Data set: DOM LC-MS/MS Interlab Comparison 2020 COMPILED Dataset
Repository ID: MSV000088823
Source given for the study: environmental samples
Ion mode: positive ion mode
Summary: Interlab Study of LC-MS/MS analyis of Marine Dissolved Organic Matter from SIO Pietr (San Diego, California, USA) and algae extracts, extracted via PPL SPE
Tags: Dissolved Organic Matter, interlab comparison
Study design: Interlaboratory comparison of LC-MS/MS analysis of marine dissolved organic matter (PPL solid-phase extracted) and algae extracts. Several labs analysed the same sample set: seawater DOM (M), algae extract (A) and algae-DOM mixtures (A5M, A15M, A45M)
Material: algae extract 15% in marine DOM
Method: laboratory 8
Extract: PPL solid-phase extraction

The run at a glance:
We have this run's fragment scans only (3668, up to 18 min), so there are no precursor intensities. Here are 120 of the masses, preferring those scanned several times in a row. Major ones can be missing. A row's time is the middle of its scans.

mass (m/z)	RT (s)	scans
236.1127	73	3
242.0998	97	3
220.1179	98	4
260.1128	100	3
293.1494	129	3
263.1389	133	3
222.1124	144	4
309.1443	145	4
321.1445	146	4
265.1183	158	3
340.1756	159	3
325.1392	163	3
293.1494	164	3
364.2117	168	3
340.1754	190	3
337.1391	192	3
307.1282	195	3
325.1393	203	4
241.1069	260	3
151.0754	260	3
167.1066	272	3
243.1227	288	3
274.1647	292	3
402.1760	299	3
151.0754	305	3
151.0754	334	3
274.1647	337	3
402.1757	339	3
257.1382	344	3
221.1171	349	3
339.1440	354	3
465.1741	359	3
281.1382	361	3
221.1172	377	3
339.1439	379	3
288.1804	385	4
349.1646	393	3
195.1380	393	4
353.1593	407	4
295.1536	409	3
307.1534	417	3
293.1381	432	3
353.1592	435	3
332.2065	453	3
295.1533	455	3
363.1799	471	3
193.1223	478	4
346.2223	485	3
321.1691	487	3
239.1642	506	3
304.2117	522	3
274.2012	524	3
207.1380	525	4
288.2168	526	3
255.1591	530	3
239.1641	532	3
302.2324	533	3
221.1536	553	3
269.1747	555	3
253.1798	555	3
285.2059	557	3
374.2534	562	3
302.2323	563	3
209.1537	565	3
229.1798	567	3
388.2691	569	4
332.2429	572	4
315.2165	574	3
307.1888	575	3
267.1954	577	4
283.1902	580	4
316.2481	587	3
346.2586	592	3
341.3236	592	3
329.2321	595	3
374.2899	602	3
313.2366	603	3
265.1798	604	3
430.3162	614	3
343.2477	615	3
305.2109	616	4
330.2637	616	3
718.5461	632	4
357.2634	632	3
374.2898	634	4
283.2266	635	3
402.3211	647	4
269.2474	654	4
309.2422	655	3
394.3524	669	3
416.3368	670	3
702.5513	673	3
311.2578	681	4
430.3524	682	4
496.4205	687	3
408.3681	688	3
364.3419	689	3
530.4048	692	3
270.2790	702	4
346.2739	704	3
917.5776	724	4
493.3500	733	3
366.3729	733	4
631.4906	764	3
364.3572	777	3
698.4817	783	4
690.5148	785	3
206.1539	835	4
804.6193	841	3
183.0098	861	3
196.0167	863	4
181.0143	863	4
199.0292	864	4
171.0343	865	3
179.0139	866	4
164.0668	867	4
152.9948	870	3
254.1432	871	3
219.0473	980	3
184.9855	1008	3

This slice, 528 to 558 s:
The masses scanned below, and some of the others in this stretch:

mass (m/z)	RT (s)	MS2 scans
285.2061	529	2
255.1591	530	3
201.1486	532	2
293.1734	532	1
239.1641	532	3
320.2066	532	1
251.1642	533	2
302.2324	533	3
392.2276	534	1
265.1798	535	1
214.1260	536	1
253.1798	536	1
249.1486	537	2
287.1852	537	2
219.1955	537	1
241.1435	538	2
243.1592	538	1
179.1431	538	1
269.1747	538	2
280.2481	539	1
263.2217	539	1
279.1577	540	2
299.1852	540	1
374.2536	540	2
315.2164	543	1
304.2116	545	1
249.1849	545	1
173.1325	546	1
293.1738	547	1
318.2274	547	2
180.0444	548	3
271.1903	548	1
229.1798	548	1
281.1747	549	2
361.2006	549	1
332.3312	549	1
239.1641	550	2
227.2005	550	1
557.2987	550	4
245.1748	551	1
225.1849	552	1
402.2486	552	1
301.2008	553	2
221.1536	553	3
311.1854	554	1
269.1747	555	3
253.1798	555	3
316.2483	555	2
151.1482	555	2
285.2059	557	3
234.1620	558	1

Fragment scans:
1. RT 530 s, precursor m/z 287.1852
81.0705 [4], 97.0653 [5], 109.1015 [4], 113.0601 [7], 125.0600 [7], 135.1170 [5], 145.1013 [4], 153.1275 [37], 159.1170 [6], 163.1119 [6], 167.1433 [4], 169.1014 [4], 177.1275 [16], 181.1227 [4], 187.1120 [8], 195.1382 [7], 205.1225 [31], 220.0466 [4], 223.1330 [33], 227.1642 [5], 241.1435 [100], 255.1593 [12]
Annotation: Likely formula C15H26O5 ([M+H]+, ion C15H27O5+).
Peaks:
- 255.1593 C14H23O4+
- 241.1435 C13H21O4+
- 227.1642 C13H23O3+
- 223.1330 C13H19O3+
- 205.1225 C13H17O2+
- 195.1382 C12H19O2+
- 187.1120 C13H15O+
- 177.1275 C12H17O+
- 159.1170 C12H15+
- 153.1275 C10H17O+
- 145.1013 C11H13+
- 135.1170 C10H15+
- 125.0600 C7H9O2+
- 113.0601 C6H9O2+
- 97.0653 C6H9O+

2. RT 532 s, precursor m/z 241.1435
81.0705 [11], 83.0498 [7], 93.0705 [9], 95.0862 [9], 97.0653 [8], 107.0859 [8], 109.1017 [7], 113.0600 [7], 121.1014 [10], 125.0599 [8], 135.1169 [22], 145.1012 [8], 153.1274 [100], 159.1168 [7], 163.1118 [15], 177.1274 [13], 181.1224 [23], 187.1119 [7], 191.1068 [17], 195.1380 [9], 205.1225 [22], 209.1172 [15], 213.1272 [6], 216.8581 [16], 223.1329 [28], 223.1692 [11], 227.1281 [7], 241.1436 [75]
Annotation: Ion formula C13H21O4+; adduct and structure open.
Peaks:
- 241.1436 C13H21O4+ (precursor)
- 227.1281 C12H19O4+
- 223.1329 C13H19O3+
- 209.1172 C12H17O3+
- 205.1225 C13H17O2+
- 195.1380 C12H19O2+
- 191.1068 C12H15O2+
- 187.1119 C13H15O+
- 181.1224 C11H17O2+
- 177.1274 C12H17O+
- 163.1118 C11H15O+
- 159.1168 C12H15+
- 153.1274 C10H17O+
- 145.1012 C11H13+
- 135.1169 C10H15+
- 125.0599 C7H9O2+
- 121.1014 C9H13+
- 113.0600 C6H9O2+
- 109.1017 C8H13+
- 107.0859 C8H11+
- 97.0653 C6H9O+
- 95.0862 C7H11+
- 93.0705 C7H9+
- 83.0498 C5H7O+
- 81.0705 C6H9+

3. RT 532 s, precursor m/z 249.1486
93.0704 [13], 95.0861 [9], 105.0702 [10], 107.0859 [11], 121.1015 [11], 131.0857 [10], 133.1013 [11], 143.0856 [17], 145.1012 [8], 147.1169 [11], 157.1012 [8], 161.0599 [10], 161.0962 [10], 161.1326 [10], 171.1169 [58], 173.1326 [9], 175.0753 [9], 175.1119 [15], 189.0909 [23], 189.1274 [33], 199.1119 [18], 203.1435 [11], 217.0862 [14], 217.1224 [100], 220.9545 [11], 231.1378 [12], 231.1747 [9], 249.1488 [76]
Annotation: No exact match. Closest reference: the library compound, COC(=O)C1=CC(O)C23OOC1CC2(C)CCC3C(C)C ([M+H-2H2O]+ 261.1485), shifted by -12.0000 (-C). Ion formula C15H21O3+. The link is tentative.
Peaks:
- 249.1488 C15H21O3+ (precursor)
- 231.1378 C15H19O2+
- 217.1224 C14H17O2+
- 199.1119 C14H15O+
- 189.1274 C13H17O+
- 175.1119 C12H15O+
- 175.0753 C11H11O2+
- 173.1326 C13H17+
- 171.1169 C13H15+
- 161.1326 C12H17+
- 161.0962 C11H13O+
- 161.0599 C10H9O2+
- 157.1012 C12H13+
- 147.1169 C11H15+
- 145.1012 C11H13+
- 143.0856 C11H11+
- 133.1013 C10H13+
- 131.0857 C10H11+
- 121.1015 C9H13+
- 107.0859 C8H11+
- 105.0702 C8H9+
- 95.0861 C7H11+
- 93.0704 C7H9+

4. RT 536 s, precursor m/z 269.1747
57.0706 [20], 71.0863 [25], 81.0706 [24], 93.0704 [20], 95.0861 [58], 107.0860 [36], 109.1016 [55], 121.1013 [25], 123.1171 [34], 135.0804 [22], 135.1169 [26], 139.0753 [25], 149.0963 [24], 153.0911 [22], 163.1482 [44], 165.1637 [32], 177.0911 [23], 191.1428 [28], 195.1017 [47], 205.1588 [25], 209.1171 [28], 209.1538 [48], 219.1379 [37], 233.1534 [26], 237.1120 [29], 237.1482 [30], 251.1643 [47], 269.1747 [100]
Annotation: Ion formula C15H25O4+; adduct and structure open.
Peaks:
- 269.1747 C15H25O4+ (precursor)
- 251.1643 C15H23O3+
- 237.1482 C14H21O3+
- 233.1534 C15H21O2+
- 219.1379 C14H19O2+
- 209.1538 C13H21O2+
- 209.1171 C12H17O3+
- 205.1588 C14H21O+
- 195.1017 C11H15O3+
- 191.1428 C13H19O+
- 165.1637 C12H21+
- 163.1482 C12H19+
- 153.0911 C9H13O2+
- 149.0963 C10H13O+
- 139.0753 C8H11O2+
- 135.1169 C10H15+
- 135.0804 C9H11O+
- 123.1171 C9H15+
- 121.1013 C9H13+
- 109.1016 C8H13+
- 107.0860 C8H11+
- 95.0861 C7H11+
- 93.0704 C7H9+
- 81.0706 C6H9+
- 71.0863 C5H11+
- 57.0706 C4H9+

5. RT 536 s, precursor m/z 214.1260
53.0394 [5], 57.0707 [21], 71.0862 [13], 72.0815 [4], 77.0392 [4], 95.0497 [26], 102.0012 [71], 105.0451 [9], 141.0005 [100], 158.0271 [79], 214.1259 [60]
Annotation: [M+H]+ of C11H19NOS, probably Octhilinone, CCCCCCCCn1sccc1=O.

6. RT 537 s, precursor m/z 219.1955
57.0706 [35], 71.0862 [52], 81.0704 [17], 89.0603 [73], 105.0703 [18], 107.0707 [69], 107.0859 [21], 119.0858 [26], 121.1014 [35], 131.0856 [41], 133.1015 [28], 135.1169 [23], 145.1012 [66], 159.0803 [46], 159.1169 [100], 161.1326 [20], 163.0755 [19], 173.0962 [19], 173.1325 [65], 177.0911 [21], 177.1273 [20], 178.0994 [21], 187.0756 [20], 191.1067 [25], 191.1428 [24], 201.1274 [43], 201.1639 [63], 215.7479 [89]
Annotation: Likely formula C12H26O3 ([M+H]+, ion C12H27O3+).

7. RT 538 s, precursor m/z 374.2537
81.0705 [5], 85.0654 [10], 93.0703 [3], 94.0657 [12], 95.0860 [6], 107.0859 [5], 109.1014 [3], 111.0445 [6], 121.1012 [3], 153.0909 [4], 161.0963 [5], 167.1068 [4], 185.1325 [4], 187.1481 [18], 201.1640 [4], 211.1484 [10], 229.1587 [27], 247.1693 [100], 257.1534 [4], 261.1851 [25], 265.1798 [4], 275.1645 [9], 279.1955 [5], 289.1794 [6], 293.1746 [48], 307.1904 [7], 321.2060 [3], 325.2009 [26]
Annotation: Ion formula C19H36NO6+; adduct and structure open.
Peaks:
- 325.2009 C18H29O5+
- 307.1904 C18H27O4+
- 293.1746 C17H25O4+
- 279.1955 C17H27O3+
- 275.1645 C17H23O3+
- 261.1851 C17H25O2+
- 247.1693 C16H23O2+
- 229.1587 C16H21O+
- 211.1484 C16H19+
- 187.1481 C14H19+
- 185.1325 C14H17+
- 161.0963 C11H13O+
- 111.0445 C6H7O2+
- 107.0859 C8H11+
- 95.0860 C7H11+
- 85.0654 C5H9O+
- 81.0705 C6H9+

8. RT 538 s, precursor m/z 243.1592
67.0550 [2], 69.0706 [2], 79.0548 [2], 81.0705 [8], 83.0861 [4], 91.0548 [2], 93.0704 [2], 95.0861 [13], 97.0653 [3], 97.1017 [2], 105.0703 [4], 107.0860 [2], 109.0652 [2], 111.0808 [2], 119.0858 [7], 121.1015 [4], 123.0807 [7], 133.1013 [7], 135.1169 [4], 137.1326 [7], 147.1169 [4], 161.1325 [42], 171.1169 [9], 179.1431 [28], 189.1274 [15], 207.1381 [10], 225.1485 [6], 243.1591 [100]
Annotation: Ion formula C13H23O4+; adduct and structure open.
Peaks:
- 243.1591 C13H23O4+ (precursor)
- 225.1485 C13H21O3+
- 207.1381 C13H19O2+
- 189.1274 C13H17O+
- 179.1431 C12H19O+
- 171.1169 C13H15+
- 161.1325 C12H17+
- 147.1169 C11H15+
- 137.1326 C10H17+
- 135.1169 C10H15+
- 133.1013 C10H13+
- 123.0807 C8H11O+
- 121.1015 C9H13+
- 119.0858 C9H11+
- 111.0808 C7H11O+
- 109.0652 C7H9O+
- 107.0860 C8H11+
- 105.0703 C8H9+
- 97.1017 C7H13+
- 97.0653 C6H9O+
- 95.0861 C7H11+
- 93.0704 C7H9+
- 91.0548 C7H7+
- 83.0861 C6H11+
- 81.0705 C6H9+
- 69.0706 C5H9+
- 67.0550 C5H7+

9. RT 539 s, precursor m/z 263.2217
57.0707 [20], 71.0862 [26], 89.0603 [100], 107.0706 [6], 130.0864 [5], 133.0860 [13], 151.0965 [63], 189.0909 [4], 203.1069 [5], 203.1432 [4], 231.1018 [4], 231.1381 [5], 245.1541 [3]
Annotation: Tentatively 2-[2-(2-octoxyethoxy)ethoxy]ethanol, CCCCCCCCOCCOCCOCCO or a related isomer (C14H30O4, [M+H]+). Class: Organooxygen compounds.
Ranked candidates for C14H30O4 [M+H]+:
- 2-[2-(2-octoxyethoxy)ethoxy]ethanol, CCCCCCCCOCCOCCOCCO (37%)
- none of these (63%)
Peaks:
- 151.0965 C6H15O4+
- 107.0706 C4H11O3+
- 71.0862 C5H11+
- 57.0707 C4H9+

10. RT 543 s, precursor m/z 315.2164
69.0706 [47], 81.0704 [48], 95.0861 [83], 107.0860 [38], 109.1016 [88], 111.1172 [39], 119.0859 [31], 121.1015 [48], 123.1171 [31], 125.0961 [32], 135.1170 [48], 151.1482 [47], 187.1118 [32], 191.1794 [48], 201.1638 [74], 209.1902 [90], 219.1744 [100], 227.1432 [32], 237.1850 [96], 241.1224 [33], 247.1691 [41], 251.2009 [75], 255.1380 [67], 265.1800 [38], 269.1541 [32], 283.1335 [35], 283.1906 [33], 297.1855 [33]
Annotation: Likely formula C17H30O5 ([M+H]+, ion C17H31O5+).
Peaks:
- 283.1906 C16H27O4+
- 265.1800 C16H25O3+
- 251.2009 C16H27O2+
- 247.1691 C16H23O2+
- 237.1850 C15H25O2+
- 227.1432 C16H19O+
- 219.1744 C15H23O+
- 209.1902 C14H25O+
- 201.1638 C15H21+
- 191.1794 C14H23+
- 151.1482 C11H19+
- 135.1170 C10H15+
- 125.0961 C8H13O+
- 123.1171 C9H15+
- 121.1015 C9H13+
- 119.0859 C9H11+
- 111.1172 C8H15+
- 109.1016 C8H13+
- 107.0860 C8H11+
- 95.0861 C7H11+
- 81.0704 C6H9+
- 69.0706 C5H9+

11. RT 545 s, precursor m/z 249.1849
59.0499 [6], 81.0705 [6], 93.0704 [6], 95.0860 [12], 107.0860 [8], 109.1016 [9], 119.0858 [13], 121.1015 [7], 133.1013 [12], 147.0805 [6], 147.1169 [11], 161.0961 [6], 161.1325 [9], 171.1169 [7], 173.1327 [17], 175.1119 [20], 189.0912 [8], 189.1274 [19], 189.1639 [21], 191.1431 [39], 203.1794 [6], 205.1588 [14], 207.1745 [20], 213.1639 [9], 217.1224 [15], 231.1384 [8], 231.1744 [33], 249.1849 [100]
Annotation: Ion formula C16H25O2+; adduct and structure open.
Peaks:
- 249.1849 C16H25O2+ (precursor)
- 231.1744 C16H23O+
- 213.1639 C16H21+
- 207.1745 C14H23O+
- 205.1588 C14H21O+
- 203.1794 C15H23+
- 191.1431 C13H19O+
- 189.1639 C14H21+
- 189.1274 C13H17O+
- 175.1119 C12H15O+
- 173.1327 C13H17+
- 171.1169 C13H15+
- 161.1325 C12H17+
- 161.0961 C11H13O+
- 147.1169 C11H15+
- 147.0805 C10H11O+
- 133.1013 C10H13+
- 121.1015 C9H13+
- 119.0858 C9H11+
- 109.1016 C8H13+
- 107.0860 C8H11+
- 95.0860 C7H11+
- 93.0704 C7H9+
- 81.0705 C6H9+
- 59.0499 C3H7O+

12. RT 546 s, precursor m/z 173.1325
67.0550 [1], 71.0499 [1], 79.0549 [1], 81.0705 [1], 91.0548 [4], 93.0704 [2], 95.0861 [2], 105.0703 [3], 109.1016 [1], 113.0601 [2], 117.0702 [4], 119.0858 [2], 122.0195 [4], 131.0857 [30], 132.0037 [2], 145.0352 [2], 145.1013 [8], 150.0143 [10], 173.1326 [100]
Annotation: Ion formula C13H17+; adduct and structure open.
Peaks:
- 173.1326 C13H17+ (precursor)
- 145.1013 C11H13+
- 131.0857 C10H11+
- 119.0858 C9H11+
- 117.0702 C9H9+
- 105.0703 C8H9+
- 95.0861 C7H11+
- 93.0704 C7H9+
- 91.0548 C7H7+
- 81.0705 C6H9+
- 67.0550 C5H7+

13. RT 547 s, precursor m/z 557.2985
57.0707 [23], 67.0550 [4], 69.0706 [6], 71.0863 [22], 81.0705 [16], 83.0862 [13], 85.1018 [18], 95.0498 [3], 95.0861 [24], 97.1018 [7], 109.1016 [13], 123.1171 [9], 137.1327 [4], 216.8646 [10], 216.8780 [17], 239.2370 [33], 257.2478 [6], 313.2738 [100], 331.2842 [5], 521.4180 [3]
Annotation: Probably SQMG 16:0, C25H48O11S, as [M+H]+.
Peaks:
- 331.2842 C19H39O4+
- 313.2738 C19H37O3+
- 257.2478 C16H33O2+
- 239.2370 C16H31O+
- 137.1327 C10H17+
- 123.1171 C9H15+
- 109.1016 C8H13+
- 97.1018 C7H13+
- 95.0861 C7H11+
- 85.1018 C6H13+
- 83.0862 C6H11+
- 81.0705 C6H9+
- 71.0863 C5H11+
- 69.0706 C5H9+
- 57.0707 C4H9+

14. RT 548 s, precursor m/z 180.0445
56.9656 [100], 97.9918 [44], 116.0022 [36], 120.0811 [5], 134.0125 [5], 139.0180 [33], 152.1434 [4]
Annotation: Reads as calcium adduct ion (CaC6H10N3O+).

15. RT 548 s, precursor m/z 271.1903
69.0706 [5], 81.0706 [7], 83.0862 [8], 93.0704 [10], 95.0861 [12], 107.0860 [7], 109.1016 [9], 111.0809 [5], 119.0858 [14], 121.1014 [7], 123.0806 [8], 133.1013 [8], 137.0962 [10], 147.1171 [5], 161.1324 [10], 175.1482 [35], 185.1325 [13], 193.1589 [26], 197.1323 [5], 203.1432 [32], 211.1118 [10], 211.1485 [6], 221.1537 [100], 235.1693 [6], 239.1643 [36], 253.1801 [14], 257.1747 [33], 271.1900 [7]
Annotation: Ion formula C15H27O4+; adduct and structure open.
Peaks:
- 271.1900 C15H27O4+ (precursor)
- 257.1747 C14H25O4+
- 253.1801 C15H25O3+
- 239.1643 C14H23O3+
- 235.1693 C15H23O2+
- 221.1537 C14H21O2+
- 203.1432 C14H19O+
- 193.1589 C13H21O+
- 185.1325 C14H17+
- 175.1482 C13H19+
- 161.1324 C12H17+
- 147.1171 C11H15+
- 137.0962 C9H13O+
- 133.1013 C10H13+
- 123.0806 C8H11O+
- 121.1014 C9H13+
- 119.0858 C9H11+
- 111.0809 C7H11O+
- 109.1016 C8H13+
- 107.0860 C8H11+
- 95.0861 C7H11+
- 93.0704 C7H9+
- 83.0862 C6H11+
- 81.0706 C6H9+
- 69.0706 C5H9+

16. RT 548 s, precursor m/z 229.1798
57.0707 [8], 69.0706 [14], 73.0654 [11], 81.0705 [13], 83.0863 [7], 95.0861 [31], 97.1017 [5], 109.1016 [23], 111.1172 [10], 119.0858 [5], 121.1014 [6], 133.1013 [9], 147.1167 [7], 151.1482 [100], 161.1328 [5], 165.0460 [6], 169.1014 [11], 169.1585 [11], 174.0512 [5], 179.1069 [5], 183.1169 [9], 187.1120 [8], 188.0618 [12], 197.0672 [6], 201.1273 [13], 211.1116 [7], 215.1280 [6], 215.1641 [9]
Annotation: Likely formula C13H24O3 ([M+H]+, ion C13H25O3+).
Peaks:
- 215.1641 C12H23O3+
- 169.1585 C11H21O+
- 161.1328 C12H17+
- 151.1482 C11H19+
- 147.1167 C11H15+
- 133.1013 C10H13+
- 121.1014 C9H13+
- 119.0858 C9H11+
- 111.1172 C8H15+
- 109.1016 C8H13+
- 97.1017 C7H13+
- 95.0861 C7H11+
- 83.0863 C6H11+
- 81.0705 C6H9+
- 73.0654 C4H9O+
- 69.0706 C5H9+
- 57.0707 C4H9+

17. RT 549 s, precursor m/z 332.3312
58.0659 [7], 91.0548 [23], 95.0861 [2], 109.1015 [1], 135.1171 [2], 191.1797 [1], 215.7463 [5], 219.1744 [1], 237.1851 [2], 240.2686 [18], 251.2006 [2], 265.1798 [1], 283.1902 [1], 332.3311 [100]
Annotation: [M]+ of C23H42N: Benzyl-dimethyl-tetradecylammonium, CCCCCCCCCCCCCC[N+](C)(C)Cc1ccccc1, or an isomer much like it. Class: Benzene and substituted derivatives.
Ranked candidates for C23H42N [M]+:
- Benzyl-dimethyl-tetradecylammonium, CCCCCCCCCCCCCC[N+](C)(C)Cc1ccccc1 (46%)
- none of these (54%)
Peaks:
- 332.3311 C23H42N+ (precursor)
- 240.2686 C16H34N+
- 191.1797 C14H23+
- 135.1171 C10H15+
- 109.1015 C8H13+
- 95.0861 C7H11+
- 91.0548 C7H7+
- 58.0659 C3H8N+

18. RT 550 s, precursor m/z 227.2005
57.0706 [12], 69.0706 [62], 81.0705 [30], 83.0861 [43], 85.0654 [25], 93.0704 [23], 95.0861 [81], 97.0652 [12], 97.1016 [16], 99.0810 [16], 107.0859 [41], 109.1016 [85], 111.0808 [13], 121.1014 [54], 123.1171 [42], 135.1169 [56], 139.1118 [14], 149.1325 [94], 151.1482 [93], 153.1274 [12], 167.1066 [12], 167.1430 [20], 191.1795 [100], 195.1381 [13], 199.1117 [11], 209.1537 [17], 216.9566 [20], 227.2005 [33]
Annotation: Likely formula C14H26O2 ([M+H]+, ion C14H27O2+).
Peaks:
- 227.2005 C14H27O2+ (precursor)
- 191.1795 C14H23+
- 167.1430 C11H19O+
- 153.1274 C10H17O+
- 151.1482 C11H19+
- 149.1325 C11H17+
- 139.1118 C9H15O+
- 123.1171 C9H15+
- 121.1014 C9H13+
- 111.0808 C7H11O+
- 109.1016 C8H13+
- 107.0859 C8H11+
- 99.0810 C6H11O+
- 97.1016 C7H13+
- 97.0652 C6H9O+
- 95.0861 C7H11+
- 93.0704 C7H9+
- 85.0654 C5H9O+
- 83.0861 C6H11+
- 81.0705 C6H9+
- 69.0706 C5H9+
- 57.0706 C4H9+

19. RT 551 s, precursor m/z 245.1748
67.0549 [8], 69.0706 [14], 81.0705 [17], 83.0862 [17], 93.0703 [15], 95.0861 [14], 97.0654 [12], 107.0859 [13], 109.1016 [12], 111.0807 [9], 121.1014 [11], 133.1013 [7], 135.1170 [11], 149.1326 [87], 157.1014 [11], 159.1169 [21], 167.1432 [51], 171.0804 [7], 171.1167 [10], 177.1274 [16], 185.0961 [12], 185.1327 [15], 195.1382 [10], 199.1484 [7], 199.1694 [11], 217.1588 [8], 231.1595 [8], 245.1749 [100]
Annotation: Level 3: related to the [M+H]+ ion of Dodecanedioic acid, O=C(O)CCCCCCCCCCC(=O)O, with +CH2 (+14.0157 Da). That gives C13H24O4 ([M+H]+). The link is tentative.
Peaks:
- 245.1749 C13H25O4+ (precursor)
- 231.1595 C12H23O4+
- 199.1694 C12H23O2+
- 195.1382 C12H19O2+
- 177.1274 C12H17O+
- 167.1432 C11H19O+
- 159.1169 C12H15+
- 149.1326 C11H17+
- 135.1170 C10H15+
- 133.1013 C10H13+
- 121.1014 C9H13+
- 111.0807 C7H11O+
- 109.1016 C8H13+
- 107.0859 C8H11+
- 97.0654 C6H9O+
- 95.0861 C7H11+
- 93.0703 C7H9+
- 83.0862 C6H11+
- 81.0705 C6H9+
- 69.0706 C5H9+
- 67.0549 C5H7+

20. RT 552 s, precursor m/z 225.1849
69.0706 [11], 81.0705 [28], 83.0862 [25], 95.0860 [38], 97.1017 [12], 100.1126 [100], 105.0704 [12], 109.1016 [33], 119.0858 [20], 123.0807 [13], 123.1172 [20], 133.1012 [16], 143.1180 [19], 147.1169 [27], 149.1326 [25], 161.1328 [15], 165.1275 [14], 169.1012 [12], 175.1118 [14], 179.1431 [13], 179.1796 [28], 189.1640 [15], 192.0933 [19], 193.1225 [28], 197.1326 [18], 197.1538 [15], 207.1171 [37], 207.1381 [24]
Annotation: Ion formula C14H25O2+; adduct and structure open.
Peaks:
- 197.1538 C12H21O2+
- 189.1640 C14H21+
- 179.1796 C13H23+
- 179.1431 C12H19O+
- 165.1275 C11H17O+
- 161.1328 C12H17+
- 149.1326 C11H17+
- 147.1169 C11H15+
- 123.1172 C9H15+
- 123.0807 C8H11O+
- 119.0858 C9H11+
- 109.1016 C8H13+
- 105.0704 C8H9+
- 97.1017 C7H13+
- 95.0860 C7H11+
- 83.0862 C6H11+
- 81.0705 C6H9+
- 69.0706 C5H9+

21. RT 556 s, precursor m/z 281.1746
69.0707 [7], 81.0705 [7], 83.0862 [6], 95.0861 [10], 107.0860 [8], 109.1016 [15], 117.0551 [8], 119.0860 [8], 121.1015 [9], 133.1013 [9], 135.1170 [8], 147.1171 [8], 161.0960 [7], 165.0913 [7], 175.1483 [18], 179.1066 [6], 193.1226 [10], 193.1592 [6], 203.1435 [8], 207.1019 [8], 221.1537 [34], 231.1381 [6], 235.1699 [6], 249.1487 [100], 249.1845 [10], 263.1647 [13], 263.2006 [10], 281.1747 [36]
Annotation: Ion formula C16H25O4+; adduct and structure open.
Peaks:
- 281.1747 C16H25O4+ (precursor)
- 263.1647 C16H23O3+
- 249.1487 C15H21O3+
- 235.1699 C15H23O2+
- 231.1381 C15H19O2+
- 221.1537 C14H21O2+
- 207.1019 C12H15O3+
- 203.1435 C14H19O+
- 193.1592 C13H21O+
- 193.1226 C12H17O2+
- 179.1066 C11H15O2+
- 175.1483 C13H19+
- 165.0913 C10H13O2+
- 161.0960 C11H13O+
- 147.1171 C11H15+
- 135.1170 C10H15+
- 133.1013 C10H13+
- 121.1015 C9H13+
- 119.0860 C9H11+
- 117.0551 C5H9O3+
- 109.1016 C8H13+
- 107.0860 C8H11+
- 95.0861 C7H11+
- 83.0862 C6H11+
- 81.0705 C6H9+
- 69.0707 C5H9+

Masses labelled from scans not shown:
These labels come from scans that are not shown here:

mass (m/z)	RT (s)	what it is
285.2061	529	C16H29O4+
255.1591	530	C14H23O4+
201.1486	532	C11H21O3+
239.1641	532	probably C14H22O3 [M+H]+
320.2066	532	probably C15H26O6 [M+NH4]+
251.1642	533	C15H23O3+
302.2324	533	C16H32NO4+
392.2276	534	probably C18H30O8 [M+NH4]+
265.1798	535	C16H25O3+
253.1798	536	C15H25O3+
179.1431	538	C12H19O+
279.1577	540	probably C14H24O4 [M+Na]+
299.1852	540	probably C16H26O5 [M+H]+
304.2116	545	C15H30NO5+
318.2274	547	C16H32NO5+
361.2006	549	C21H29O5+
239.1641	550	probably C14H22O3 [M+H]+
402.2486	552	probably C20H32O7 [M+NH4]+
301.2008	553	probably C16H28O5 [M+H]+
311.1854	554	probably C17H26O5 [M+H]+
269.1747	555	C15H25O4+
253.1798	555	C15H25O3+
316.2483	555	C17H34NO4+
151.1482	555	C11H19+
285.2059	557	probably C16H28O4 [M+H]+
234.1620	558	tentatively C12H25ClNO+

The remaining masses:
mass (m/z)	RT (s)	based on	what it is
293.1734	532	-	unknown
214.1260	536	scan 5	likely Octhilinone, C11H19NOS [M+H]+, usually a lab contaminant
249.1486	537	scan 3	C15H21O3+
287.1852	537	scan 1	probably C15H26O5 [M+H]+
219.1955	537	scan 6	probably C12H26O3 [M+H]+
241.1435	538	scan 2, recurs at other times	C13H21O4+ (perhaps background, or a peak's tail)
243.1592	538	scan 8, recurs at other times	C13H23O4+ (perhaps background, or a peak's tail)
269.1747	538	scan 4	C15H25O4+
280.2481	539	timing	probably [M+NH4]+ of the molecule that gives 263.2217 (tentatively 2-[2-(2-octoxyethoxy)ethoxy]ethanol or an isomer), usually a lab contaminant
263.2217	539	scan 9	tentatively 2-[2-(2-octoxyethoxy)ethoxy]ethanol or an isomer, C14H30O4 [M+H]+, usually a lab contaminant
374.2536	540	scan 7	C19H36NO6+
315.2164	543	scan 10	probably C17H30O5 [M+H]+
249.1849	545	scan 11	C16H25O2+, in a PEG-type series, so probably a contaminant
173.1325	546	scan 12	C13H17+
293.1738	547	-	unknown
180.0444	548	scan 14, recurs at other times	probably a calcium adduct ion (perhaps background, or a peak's tail)
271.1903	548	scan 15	C15H27O4+
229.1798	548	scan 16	probably C13H24O3 [M+H]+
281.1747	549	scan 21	C16H25O4+
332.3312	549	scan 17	Benzyl-dimethyl-tetradecylammonium or an isomer, C23H42N [M]+, usually a lab contaminant
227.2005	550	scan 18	probably C14H26O2 [M+H]+
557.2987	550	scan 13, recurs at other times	likely SQMG 16:0, C25H48O11S [M+H]+ (perhaps background, or a peak's tail)
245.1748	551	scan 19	probably C13H24O4 [M+H]+
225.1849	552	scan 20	C14H25O2+
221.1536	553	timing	probably [M+H-H2O]+ of the molecule that gives 239.1641 (C14H22O3)

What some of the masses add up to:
- At 539 s, 2 masses probably come from one molecule, tentatively 2-[2-(2-octoxyethoxy)ethoxy]ethanol or an isomer (C14H30O4), usually a lab contaminant: 263.2217 [M+H]+ and 280.2481 [M+NH4]+.
- At 550 s, 2 masses probably come from one molecule, C14H22O3: 239.1641 [M+H]+ and 221.1536 [M+H-H2O]+.